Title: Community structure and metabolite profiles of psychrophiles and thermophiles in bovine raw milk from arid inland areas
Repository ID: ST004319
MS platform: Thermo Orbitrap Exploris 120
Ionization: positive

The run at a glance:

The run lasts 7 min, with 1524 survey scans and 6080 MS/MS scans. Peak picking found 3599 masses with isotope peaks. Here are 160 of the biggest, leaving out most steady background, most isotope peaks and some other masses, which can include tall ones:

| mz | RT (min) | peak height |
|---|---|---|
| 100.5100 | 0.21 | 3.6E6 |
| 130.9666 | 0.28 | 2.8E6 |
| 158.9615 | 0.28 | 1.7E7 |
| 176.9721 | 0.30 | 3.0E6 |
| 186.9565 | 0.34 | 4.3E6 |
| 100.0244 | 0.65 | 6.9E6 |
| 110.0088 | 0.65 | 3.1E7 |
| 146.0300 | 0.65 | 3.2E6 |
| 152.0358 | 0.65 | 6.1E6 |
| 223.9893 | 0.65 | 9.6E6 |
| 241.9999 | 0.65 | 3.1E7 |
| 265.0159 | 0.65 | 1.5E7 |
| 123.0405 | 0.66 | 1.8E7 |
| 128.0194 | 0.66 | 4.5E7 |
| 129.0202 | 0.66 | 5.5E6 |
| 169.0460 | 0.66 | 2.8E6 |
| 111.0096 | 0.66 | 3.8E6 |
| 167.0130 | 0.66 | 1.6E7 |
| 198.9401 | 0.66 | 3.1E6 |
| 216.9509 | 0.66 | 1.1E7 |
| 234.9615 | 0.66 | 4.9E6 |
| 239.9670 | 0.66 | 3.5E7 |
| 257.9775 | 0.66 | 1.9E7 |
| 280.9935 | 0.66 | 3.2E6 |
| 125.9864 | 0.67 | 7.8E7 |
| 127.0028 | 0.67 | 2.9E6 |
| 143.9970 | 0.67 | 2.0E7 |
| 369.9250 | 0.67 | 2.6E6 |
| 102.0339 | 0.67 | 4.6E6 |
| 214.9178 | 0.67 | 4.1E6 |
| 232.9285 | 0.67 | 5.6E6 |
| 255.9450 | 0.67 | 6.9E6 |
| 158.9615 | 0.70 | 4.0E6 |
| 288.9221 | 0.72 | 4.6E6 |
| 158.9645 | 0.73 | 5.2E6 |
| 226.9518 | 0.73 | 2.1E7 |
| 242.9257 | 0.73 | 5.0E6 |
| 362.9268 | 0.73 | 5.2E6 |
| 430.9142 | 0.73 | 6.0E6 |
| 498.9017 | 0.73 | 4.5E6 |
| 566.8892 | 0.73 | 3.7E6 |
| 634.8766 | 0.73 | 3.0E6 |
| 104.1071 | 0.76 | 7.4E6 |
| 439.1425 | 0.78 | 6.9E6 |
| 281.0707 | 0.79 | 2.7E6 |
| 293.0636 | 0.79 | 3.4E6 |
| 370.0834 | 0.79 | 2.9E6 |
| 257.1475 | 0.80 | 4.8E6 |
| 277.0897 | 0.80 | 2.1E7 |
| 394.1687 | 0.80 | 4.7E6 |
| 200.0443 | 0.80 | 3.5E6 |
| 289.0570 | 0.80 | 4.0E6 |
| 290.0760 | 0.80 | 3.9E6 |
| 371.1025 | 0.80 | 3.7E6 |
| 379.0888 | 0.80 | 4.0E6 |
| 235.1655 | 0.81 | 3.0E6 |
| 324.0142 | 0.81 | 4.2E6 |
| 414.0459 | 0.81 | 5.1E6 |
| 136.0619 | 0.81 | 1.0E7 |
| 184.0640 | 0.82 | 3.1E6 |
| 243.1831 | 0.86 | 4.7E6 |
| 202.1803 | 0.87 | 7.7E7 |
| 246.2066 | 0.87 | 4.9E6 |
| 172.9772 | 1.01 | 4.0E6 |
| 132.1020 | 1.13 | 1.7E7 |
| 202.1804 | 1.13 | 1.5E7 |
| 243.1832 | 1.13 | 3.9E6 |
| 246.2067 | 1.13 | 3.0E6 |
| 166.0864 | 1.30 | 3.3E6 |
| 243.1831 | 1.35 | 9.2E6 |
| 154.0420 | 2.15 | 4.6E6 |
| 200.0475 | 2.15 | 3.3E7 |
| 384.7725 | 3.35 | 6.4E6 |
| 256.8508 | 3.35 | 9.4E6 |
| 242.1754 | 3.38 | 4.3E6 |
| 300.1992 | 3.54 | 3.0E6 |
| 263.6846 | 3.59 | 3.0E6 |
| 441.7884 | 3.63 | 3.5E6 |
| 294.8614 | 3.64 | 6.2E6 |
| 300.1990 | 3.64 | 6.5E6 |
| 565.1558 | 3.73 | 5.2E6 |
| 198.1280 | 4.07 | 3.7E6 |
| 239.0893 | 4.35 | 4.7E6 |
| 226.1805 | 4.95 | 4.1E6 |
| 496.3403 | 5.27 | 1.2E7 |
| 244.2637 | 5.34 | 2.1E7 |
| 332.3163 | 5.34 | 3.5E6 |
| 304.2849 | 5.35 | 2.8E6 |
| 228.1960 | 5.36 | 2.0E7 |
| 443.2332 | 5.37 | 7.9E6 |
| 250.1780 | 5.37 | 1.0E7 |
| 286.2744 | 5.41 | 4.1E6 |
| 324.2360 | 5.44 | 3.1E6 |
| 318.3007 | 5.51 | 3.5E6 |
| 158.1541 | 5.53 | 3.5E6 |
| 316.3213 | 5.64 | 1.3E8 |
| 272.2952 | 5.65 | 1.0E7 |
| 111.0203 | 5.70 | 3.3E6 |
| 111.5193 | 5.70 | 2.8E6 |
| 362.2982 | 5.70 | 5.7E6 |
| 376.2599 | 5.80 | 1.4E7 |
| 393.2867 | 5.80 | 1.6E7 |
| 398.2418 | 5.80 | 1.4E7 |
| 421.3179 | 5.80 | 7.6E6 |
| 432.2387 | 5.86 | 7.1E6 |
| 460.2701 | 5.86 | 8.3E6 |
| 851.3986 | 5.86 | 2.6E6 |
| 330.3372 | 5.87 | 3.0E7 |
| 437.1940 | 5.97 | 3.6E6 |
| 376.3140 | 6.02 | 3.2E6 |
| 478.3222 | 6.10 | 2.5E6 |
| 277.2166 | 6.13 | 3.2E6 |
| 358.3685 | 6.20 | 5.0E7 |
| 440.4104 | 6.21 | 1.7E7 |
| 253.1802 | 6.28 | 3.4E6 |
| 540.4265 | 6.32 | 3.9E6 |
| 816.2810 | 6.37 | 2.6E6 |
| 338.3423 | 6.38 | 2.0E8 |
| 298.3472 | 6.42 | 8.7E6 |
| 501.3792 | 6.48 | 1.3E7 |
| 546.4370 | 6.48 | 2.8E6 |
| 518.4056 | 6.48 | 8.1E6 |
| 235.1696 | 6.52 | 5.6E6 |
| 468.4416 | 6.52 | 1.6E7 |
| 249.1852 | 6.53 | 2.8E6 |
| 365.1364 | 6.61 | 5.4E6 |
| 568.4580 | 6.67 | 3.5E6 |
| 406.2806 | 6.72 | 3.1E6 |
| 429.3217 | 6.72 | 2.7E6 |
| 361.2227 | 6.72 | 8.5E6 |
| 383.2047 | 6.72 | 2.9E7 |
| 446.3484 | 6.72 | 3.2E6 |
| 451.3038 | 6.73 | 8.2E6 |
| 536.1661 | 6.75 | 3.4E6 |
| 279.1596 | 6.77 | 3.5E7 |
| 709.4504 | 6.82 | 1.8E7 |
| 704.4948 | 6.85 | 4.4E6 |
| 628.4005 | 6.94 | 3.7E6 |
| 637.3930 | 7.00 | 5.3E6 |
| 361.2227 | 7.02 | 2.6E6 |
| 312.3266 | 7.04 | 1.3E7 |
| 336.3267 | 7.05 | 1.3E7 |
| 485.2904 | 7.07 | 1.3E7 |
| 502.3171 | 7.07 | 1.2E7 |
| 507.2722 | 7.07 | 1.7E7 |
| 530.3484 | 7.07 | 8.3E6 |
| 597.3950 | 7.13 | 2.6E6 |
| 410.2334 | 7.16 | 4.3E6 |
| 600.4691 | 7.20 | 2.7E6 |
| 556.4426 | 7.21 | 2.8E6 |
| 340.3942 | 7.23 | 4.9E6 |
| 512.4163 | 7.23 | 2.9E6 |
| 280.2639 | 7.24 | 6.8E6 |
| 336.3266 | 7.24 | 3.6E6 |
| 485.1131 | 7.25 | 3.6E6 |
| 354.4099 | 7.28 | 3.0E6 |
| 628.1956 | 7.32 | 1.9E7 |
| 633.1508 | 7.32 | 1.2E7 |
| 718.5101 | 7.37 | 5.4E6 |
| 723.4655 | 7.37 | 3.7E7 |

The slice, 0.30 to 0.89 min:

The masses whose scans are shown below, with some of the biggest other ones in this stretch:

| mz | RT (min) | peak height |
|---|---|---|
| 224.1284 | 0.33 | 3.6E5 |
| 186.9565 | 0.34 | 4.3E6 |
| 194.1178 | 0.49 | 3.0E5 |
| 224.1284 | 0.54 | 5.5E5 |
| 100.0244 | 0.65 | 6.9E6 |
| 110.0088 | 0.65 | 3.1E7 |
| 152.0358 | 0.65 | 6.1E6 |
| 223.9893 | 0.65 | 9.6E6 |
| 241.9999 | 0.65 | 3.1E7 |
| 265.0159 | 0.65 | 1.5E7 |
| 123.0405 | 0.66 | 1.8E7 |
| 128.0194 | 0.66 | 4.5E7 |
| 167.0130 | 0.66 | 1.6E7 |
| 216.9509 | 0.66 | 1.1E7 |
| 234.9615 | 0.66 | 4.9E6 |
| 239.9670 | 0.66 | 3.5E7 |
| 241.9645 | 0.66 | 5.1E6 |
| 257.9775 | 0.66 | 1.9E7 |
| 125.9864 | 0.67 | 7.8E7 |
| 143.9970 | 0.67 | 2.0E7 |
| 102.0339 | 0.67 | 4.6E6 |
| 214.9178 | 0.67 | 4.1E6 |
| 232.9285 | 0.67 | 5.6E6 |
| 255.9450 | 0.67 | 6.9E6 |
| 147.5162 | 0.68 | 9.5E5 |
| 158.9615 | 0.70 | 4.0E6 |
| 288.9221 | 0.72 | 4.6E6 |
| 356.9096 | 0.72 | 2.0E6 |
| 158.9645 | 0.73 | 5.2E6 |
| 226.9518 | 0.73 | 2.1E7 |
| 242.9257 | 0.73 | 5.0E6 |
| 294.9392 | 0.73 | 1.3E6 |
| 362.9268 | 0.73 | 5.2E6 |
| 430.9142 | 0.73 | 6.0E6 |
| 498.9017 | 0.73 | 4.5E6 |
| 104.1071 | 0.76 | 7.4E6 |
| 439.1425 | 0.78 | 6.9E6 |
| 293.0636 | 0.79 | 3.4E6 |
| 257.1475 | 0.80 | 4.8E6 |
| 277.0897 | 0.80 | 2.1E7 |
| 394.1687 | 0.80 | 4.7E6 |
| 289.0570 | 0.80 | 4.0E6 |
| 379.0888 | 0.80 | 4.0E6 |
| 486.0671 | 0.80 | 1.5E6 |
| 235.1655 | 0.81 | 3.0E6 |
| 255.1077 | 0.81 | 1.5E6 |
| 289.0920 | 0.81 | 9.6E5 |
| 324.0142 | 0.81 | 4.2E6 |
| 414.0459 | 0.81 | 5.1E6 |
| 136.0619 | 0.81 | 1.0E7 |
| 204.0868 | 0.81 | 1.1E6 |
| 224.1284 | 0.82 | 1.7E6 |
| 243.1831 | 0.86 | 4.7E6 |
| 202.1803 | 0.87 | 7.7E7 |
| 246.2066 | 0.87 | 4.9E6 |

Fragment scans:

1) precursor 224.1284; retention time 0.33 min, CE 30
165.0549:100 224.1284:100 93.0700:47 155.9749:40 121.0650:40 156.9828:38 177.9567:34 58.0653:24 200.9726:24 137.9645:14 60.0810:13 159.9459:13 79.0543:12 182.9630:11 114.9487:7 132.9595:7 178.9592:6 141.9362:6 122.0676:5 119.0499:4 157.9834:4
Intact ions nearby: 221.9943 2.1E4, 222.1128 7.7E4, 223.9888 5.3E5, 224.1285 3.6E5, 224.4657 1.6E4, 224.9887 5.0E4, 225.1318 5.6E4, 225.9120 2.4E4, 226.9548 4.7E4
Composition C12H18NO3+; not identified further.
Annotated peaks: m/z 224.1284 precursor | m/z 165.0549 C9H9O3+ loss of C3H9N | m/z 121.0650 C8H9O+ loss of C4H9NO2 | m/z 119.0499 C8H7O+ loss of C4H11NO2 | m/z 93.0700 C7H9+ loss of C5H9NO3 | m/z 79.0543 C6H7+ loss of C6H11NO3 | m/z 60.0810 C3H10N+ loss of C9H8O3 | m/z 58.0653 C3H8N+ loss of C9H10O3

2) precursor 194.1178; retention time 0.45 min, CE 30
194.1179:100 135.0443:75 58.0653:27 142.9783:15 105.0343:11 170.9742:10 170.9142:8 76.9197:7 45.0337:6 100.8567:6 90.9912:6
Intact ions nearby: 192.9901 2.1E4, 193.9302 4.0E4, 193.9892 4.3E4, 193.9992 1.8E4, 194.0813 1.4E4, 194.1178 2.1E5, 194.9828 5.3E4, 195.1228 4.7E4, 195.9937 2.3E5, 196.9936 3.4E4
Composition C11H16NO2+; not identified further.
Structure candidates for C11H15NO2 [M+H]+, most likely first: 0.20 1,3-Benzodioxolylbutanamine, CCC(N)Cc1ccc2c(c1)OCO2 | 0.80 not listed
Annotated peaks: m/z 194.1179 precursor | m/z 135.0443 C8H7O2+ loss of C3H9N | m/z 105.0343 C7H5O+ loss of C4H11NO | m/z 58.0653 C3H8N+ loss of C8H8O2 | m/z 45.0337 C2H5O+ loss of C9H11NO

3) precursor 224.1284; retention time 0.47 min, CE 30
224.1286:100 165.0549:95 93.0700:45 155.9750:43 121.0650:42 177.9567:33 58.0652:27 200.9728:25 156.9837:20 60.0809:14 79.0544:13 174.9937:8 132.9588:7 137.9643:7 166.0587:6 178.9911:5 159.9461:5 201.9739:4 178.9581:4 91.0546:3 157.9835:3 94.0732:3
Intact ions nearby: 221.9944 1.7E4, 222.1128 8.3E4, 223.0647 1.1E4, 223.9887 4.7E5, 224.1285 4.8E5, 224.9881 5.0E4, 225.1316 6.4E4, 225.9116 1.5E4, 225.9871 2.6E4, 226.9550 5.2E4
Composition C12H18NO3+; not identified further.
Annotated peaks: m/z 224.1286 precursor | m/z 165.0549 C9H9O3+ loss of C3H9N | m/z 121.0650 C8H9O+ loss of C4H9NO2 | m/z 93.0700 C7H9+ loss of C5H9NO3 | m/z 79.0544 C6H7+ loss of C6H11NO3 | m/z 60.0809 C3H10N+ loss of C9H8O3 | m/z 58.0652 C3H8N+ loss of C9H10O3

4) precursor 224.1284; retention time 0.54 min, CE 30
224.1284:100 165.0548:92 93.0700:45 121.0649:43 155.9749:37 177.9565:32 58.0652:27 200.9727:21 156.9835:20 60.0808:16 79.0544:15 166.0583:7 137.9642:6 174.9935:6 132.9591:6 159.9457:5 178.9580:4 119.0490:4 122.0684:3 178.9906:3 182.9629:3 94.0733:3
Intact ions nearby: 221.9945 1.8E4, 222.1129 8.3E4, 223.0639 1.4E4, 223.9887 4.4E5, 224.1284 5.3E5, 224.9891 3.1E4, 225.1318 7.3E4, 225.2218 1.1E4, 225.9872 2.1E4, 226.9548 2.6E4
Composition C12H18NO3+; not identified further.
Annotated peaks: m/z 224.1284 precursor | m/z 165.0548 C9H9O3+ loss of C3H9N | m/z 121.0649 C8H9O+ loss of C4H9NO2 | m/z 119.0490 C8H7O+ loss of C4H11NO2 | m/z 93.0700 C7H9+ loss of C5H9NO3 | m/z 79.0544 C6H7+ loss of C6H11NO3 | m/z 60.0808 C3H10N+ loss of C9H8O3 | m/z 58.0652 C3H8N+ loss of C9H10O3

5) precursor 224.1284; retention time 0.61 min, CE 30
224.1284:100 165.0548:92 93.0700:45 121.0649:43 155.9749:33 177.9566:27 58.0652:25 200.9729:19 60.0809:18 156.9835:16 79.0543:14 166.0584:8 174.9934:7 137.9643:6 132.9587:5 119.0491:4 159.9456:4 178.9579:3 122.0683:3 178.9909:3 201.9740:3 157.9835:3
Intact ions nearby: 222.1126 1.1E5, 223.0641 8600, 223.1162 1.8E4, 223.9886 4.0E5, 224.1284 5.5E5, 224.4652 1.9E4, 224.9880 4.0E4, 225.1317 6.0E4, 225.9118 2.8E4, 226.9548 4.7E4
Composition C12H18NO3+; not identified further.
Annotated peaks: m/z 224.1284 precursor | m/z 165.0548 C9H9O3+ loss of C3H9N | m/z 121.0649 C8H9O+ loss of C4H9NO2 | m/z 119.0491 C8H7O+ loss of C4H11NO2 | m/z 93.0700 C7H9+ loss of C5H9NO3 | m/z 79.0543 C6H7+ loss of C6H11NO3 | m/z 60.0809 C3H10N+ loss of C9H8O3 | m/z 58.0652 C3H8N+ loss of C9H10O3

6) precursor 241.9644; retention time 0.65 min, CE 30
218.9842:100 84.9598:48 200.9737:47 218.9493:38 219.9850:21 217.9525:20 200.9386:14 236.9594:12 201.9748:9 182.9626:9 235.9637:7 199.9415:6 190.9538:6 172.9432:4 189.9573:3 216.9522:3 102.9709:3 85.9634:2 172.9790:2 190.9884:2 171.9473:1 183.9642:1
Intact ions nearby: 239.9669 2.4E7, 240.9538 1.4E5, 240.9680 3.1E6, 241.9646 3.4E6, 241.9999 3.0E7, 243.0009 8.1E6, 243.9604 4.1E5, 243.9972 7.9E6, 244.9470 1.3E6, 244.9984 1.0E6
Reads as inorganic or metal-containing ion. The spectrum may be mixed.

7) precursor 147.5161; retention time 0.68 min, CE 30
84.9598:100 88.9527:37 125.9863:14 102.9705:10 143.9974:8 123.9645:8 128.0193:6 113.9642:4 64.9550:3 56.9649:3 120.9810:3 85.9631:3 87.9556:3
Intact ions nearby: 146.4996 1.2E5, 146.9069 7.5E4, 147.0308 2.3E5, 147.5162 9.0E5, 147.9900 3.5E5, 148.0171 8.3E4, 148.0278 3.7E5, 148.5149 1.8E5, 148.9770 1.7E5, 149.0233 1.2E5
Reads as inorganic or metal-containing ion. The spectrum may be mixed.

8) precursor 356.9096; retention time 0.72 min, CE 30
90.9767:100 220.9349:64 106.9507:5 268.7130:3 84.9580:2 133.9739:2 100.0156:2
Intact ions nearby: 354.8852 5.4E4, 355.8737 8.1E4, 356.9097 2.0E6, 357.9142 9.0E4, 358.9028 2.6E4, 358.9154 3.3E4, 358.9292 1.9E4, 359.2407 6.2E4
Reads as inorganic or metal-containing ion.

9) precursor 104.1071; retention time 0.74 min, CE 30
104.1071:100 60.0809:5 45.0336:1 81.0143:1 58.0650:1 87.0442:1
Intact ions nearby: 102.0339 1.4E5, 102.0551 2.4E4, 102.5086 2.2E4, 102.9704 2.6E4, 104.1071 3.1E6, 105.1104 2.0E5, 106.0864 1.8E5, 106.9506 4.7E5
Composition C5H14NO+; not identified further. Likely class: Organonitrogen compounds.
Annotated peaks: m/z 104.1071 precursor | m/z 60.0809 C3H10N+ loss of C2H4O | m/z 58.0650 C3H8N+ loss of C2H6O | m/z 45.0336 C2H5O+ loss of C3H9N

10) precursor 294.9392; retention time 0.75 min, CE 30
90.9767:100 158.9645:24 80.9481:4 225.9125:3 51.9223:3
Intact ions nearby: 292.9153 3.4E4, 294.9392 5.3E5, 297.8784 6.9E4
Reads as salt cluster ion.

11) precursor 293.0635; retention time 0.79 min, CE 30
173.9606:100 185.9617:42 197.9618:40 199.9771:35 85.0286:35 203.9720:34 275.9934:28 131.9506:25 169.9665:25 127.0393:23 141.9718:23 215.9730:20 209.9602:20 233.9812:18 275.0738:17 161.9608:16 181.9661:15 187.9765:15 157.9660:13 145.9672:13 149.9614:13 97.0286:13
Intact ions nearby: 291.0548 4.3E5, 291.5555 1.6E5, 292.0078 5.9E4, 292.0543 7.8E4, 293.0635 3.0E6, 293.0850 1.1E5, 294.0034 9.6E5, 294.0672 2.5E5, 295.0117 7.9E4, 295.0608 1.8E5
Composition C9H18KO8+; not identified further. Another ion of the same compound would help confirm this. Much of the strong signal is not assigned to this ion.

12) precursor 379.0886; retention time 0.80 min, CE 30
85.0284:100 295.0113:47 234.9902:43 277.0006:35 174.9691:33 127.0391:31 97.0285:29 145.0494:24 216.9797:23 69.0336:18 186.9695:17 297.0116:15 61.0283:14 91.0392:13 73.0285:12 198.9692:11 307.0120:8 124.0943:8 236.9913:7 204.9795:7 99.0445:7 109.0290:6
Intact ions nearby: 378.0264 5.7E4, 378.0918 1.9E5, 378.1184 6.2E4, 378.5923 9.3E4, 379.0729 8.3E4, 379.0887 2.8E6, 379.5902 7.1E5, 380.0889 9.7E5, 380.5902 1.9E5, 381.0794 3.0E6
Reads as multiply charged ion. Another ion of the same compound would help confirm this.

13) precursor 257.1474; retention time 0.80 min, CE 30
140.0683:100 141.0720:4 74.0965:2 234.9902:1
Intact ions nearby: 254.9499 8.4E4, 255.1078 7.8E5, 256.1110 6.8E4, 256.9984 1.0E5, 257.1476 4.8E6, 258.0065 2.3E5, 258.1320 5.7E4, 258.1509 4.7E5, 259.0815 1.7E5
Composition C10H22N2NaO4+; not identified further. Another ion of the same compound would help confirm this.
Annotated peaks: m/z 140.0683 C5H11NNaO2+ loss of C5H11NO2

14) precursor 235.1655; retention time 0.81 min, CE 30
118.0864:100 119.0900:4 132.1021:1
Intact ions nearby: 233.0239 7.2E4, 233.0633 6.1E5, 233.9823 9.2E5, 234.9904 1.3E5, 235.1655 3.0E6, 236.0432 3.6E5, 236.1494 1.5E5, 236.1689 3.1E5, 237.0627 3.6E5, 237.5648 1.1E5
Composition C10H23N2O4+; not identified further.
Annotated peaks: m/z 118.0864 C5H12NO2+ loss of C5H11NO2

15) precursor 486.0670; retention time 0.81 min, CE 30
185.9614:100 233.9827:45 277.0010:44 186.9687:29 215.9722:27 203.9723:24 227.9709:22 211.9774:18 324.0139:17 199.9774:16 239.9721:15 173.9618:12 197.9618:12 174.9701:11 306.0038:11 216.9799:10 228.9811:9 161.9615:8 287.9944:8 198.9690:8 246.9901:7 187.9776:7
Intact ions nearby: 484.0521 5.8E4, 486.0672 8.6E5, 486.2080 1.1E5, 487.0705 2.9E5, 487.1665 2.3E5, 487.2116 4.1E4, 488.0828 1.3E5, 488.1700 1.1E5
Reads as inorganic or metal-containing ion.

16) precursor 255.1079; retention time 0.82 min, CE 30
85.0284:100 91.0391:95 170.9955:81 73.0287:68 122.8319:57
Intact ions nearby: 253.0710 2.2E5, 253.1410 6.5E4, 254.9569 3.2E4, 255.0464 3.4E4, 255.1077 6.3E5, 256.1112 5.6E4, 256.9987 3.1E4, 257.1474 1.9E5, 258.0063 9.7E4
Comes out with scan 11, and the two masses fit one molecule, C9H18O8, as [M+K]+ there and [M+H]+ here. That would make the ion C9H19O8+.
Structure candidates for C9H18O8 [M+H]+, most likely first: 0.37 OCC(O)COC1OC(CO)C(O)C(O)C1O | 0.22 2-(alpha-galactosyl)glycerol, OCC(CO)OC1OC(CO)C(O)C(O)C1O | 0.41 not listed
Annotated peaks: m/z 91.0391 C3H7O3+ loss of C6H12O5 | m/z 85.0284 C4H5O2+ | m/z 73.0287 C3H5O2+ loss of C6H14O6

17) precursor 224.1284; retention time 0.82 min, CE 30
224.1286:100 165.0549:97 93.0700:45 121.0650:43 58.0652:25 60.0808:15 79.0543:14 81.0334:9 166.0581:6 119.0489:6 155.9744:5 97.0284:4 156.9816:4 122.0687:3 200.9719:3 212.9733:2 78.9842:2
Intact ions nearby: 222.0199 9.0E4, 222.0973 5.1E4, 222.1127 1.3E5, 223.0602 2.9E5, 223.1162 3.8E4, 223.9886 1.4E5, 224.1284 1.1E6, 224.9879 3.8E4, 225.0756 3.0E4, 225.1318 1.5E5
Composition C12H18NO3+; not identified further.
Annotated peaks: m/z 224.1286 precursor | m/z 165.0549 C9H9O3+ loss of C3H9N | m/z 121.0650 C8H9O+ loss of C4H9NO2 | m/z 119.0489 C8H7O+ loss of C4H11NO2 | m/z 97.0284 C5H5O2+ loss of C7H13NO | m/z 93.0700 C7H9+ loss of C5H9NO3 | m/z 81.0334 C5H5O+ loss of C7H13NO2 | m/z 79.0543 C6H7+ loss of C6H11NO3 | m/z 60.0808 C3H10N+ loss of C9H8O3 | m/z 58.0652 C3H8N+ loss of C9H10O3

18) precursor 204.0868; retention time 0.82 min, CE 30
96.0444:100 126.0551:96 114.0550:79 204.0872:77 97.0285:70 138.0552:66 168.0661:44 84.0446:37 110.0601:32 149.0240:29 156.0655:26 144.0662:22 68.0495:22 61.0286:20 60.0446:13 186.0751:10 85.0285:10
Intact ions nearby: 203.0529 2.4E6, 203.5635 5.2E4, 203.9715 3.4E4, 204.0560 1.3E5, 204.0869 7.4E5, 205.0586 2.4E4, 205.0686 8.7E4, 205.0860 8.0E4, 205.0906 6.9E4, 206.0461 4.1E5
Composition C8H14NO5+; not identified further. Likely class: Organooxygen compounds.
Annotated peaks: m/z 204.0872 precursor | m/z 168.0661 C8H10NO3+ loss of 2 H2O | m/z 156.0655 C7H10NO3+ loss of CH4O2 | m/z 144.0662 C6H10NO3+ loss of C2H4O2 | m/z 138.0552 C7H8NO2+ | m/z 126.0551 C6H8NO2+ loss of C2H6O3 | m/z 114.0550 C5H8NO2+ loss of C3H6O3 | m/z 110.0601 C6H8NO+ loss of C2H6O4 | m/z 97.0285 C5H5O2+ loss of C3H9NO3 | m/z 96.0444 C5H6NO+ loss of C3H8O4 | m/z 85.0285 C4H5O2+ loss of C4H9NO3 | m/z 84.0446 C4H6NO+ loss of C4H8O4 | m/z 68.0495 C4H6N+ loss of C4H8O5 | m/z 61.0286 C2H5O2+ loss of C6H9NO3 | m/z 60.0446 C2H6NO+ loss of C6H8O4

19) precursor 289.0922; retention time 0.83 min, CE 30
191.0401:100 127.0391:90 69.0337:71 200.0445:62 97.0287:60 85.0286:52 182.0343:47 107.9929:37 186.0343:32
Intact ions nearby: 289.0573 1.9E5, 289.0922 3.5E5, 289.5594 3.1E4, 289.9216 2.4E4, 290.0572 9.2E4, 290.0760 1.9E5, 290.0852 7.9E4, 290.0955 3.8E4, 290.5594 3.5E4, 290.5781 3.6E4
Composition C12H17O8+; not identified further. Another ion of the same compound would help confirm this. Much of the strong signal is not assigned to this ion.

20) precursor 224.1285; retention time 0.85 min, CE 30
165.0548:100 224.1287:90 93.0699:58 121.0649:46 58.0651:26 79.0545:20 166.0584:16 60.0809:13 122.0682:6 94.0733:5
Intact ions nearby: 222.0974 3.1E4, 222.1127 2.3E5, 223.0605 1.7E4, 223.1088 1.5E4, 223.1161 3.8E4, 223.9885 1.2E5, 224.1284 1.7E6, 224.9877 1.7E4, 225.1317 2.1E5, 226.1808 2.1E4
Composition C12H18NO3+; not identified further.
Annotated peaks: m/z 224.1287 precursor | m/z 165.0548 C9H9O3+ loss of C3H9N | m/z 121.0649 C8H9O+ loss of C4H9NO2 | m/z 93.0699 C7H9+ loss of C5H9NO3 | m/z 79.0545 C6H7+ loss of C6H11NO3 | m/z 60.0809 C3H10N+ loss of C9H8O3 | m/z 58.0651 C3H8N+ loss of C9H10O3

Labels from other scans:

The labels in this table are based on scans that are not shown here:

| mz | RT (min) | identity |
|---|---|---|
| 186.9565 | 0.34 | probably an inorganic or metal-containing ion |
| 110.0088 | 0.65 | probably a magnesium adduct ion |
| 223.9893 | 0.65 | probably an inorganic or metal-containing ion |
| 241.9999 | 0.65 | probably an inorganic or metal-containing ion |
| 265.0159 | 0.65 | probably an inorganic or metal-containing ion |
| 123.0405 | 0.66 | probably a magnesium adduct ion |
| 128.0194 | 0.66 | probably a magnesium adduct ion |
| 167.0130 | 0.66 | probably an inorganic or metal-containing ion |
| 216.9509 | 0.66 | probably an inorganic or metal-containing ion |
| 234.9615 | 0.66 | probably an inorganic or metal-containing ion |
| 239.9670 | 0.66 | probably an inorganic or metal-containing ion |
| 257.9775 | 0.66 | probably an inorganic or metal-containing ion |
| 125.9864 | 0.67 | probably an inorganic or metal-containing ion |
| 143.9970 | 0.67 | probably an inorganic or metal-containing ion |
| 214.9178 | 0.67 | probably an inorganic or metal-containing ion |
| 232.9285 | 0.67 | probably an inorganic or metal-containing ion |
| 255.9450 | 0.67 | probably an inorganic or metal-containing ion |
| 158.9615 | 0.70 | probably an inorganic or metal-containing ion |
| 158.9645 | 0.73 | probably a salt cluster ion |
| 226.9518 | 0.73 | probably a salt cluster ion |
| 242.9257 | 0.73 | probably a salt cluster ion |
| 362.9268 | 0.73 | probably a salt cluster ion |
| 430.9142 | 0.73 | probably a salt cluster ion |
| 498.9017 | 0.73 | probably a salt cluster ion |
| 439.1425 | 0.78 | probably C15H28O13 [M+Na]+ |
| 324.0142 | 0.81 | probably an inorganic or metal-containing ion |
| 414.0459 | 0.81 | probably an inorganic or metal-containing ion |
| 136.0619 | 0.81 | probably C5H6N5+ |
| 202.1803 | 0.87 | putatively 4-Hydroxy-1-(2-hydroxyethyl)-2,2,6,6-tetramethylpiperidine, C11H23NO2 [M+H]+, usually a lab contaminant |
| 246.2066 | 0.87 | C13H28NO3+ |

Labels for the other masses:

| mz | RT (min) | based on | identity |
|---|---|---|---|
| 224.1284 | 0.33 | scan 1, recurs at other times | C12H18NO3+ (perhaps background, or a peak's tail) |
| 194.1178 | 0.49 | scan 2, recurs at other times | C11H16NO2+ (perhaps background, or a peak's tail) |
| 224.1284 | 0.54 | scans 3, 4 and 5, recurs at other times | C12H18NO3+ (perhaps background, or a peak's tail) |
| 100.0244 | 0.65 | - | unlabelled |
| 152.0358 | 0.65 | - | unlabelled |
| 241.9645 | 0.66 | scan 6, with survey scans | probably an isotope peak of 239.9670 |
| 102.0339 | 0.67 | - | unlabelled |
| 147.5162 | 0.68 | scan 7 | probably an inorganic or metal-containing ion |
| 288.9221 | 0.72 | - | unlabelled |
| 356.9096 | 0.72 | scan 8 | probably an inorganic or metal-containing ion |
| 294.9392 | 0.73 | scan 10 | probably a salt cluster ion |
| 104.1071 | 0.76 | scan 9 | C5H14NO+ |
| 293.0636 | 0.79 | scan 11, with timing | probably [M+K]+ of the molecule that gives 255.1077 (C9H18O8) |
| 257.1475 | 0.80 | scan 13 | probably C10H22N2NaO4+ |
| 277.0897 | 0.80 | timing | probably [M+Na]+ of the molecule that gives 255.1077 (C9H18O8) |
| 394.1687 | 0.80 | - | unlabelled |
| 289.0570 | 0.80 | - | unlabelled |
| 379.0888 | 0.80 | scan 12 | probably a multiply charged ion |
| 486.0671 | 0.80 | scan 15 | probably an inorganic or metal-containing ion |
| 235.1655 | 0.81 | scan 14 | C10H23N2O4+ |
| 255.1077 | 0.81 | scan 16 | probably C9H18O8 [M+H]+ |
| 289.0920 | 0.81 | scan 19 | probably C12H17O8+ (the spectrum may be mixed) |
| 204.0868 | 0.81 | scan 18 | C8H14NO5+ |
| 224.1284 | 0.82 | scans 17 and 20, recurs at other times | C12H18NO3+ (perhaps background, or a peak's tail) |
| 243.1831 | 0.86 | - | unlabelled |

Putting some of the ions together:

- At 0.81 min, 3 masses probably come from one molecule, C9H18O8: 255.1077 [M+H]+, 277.0897 [M+Na]+ and 293.0636 [M+K]+.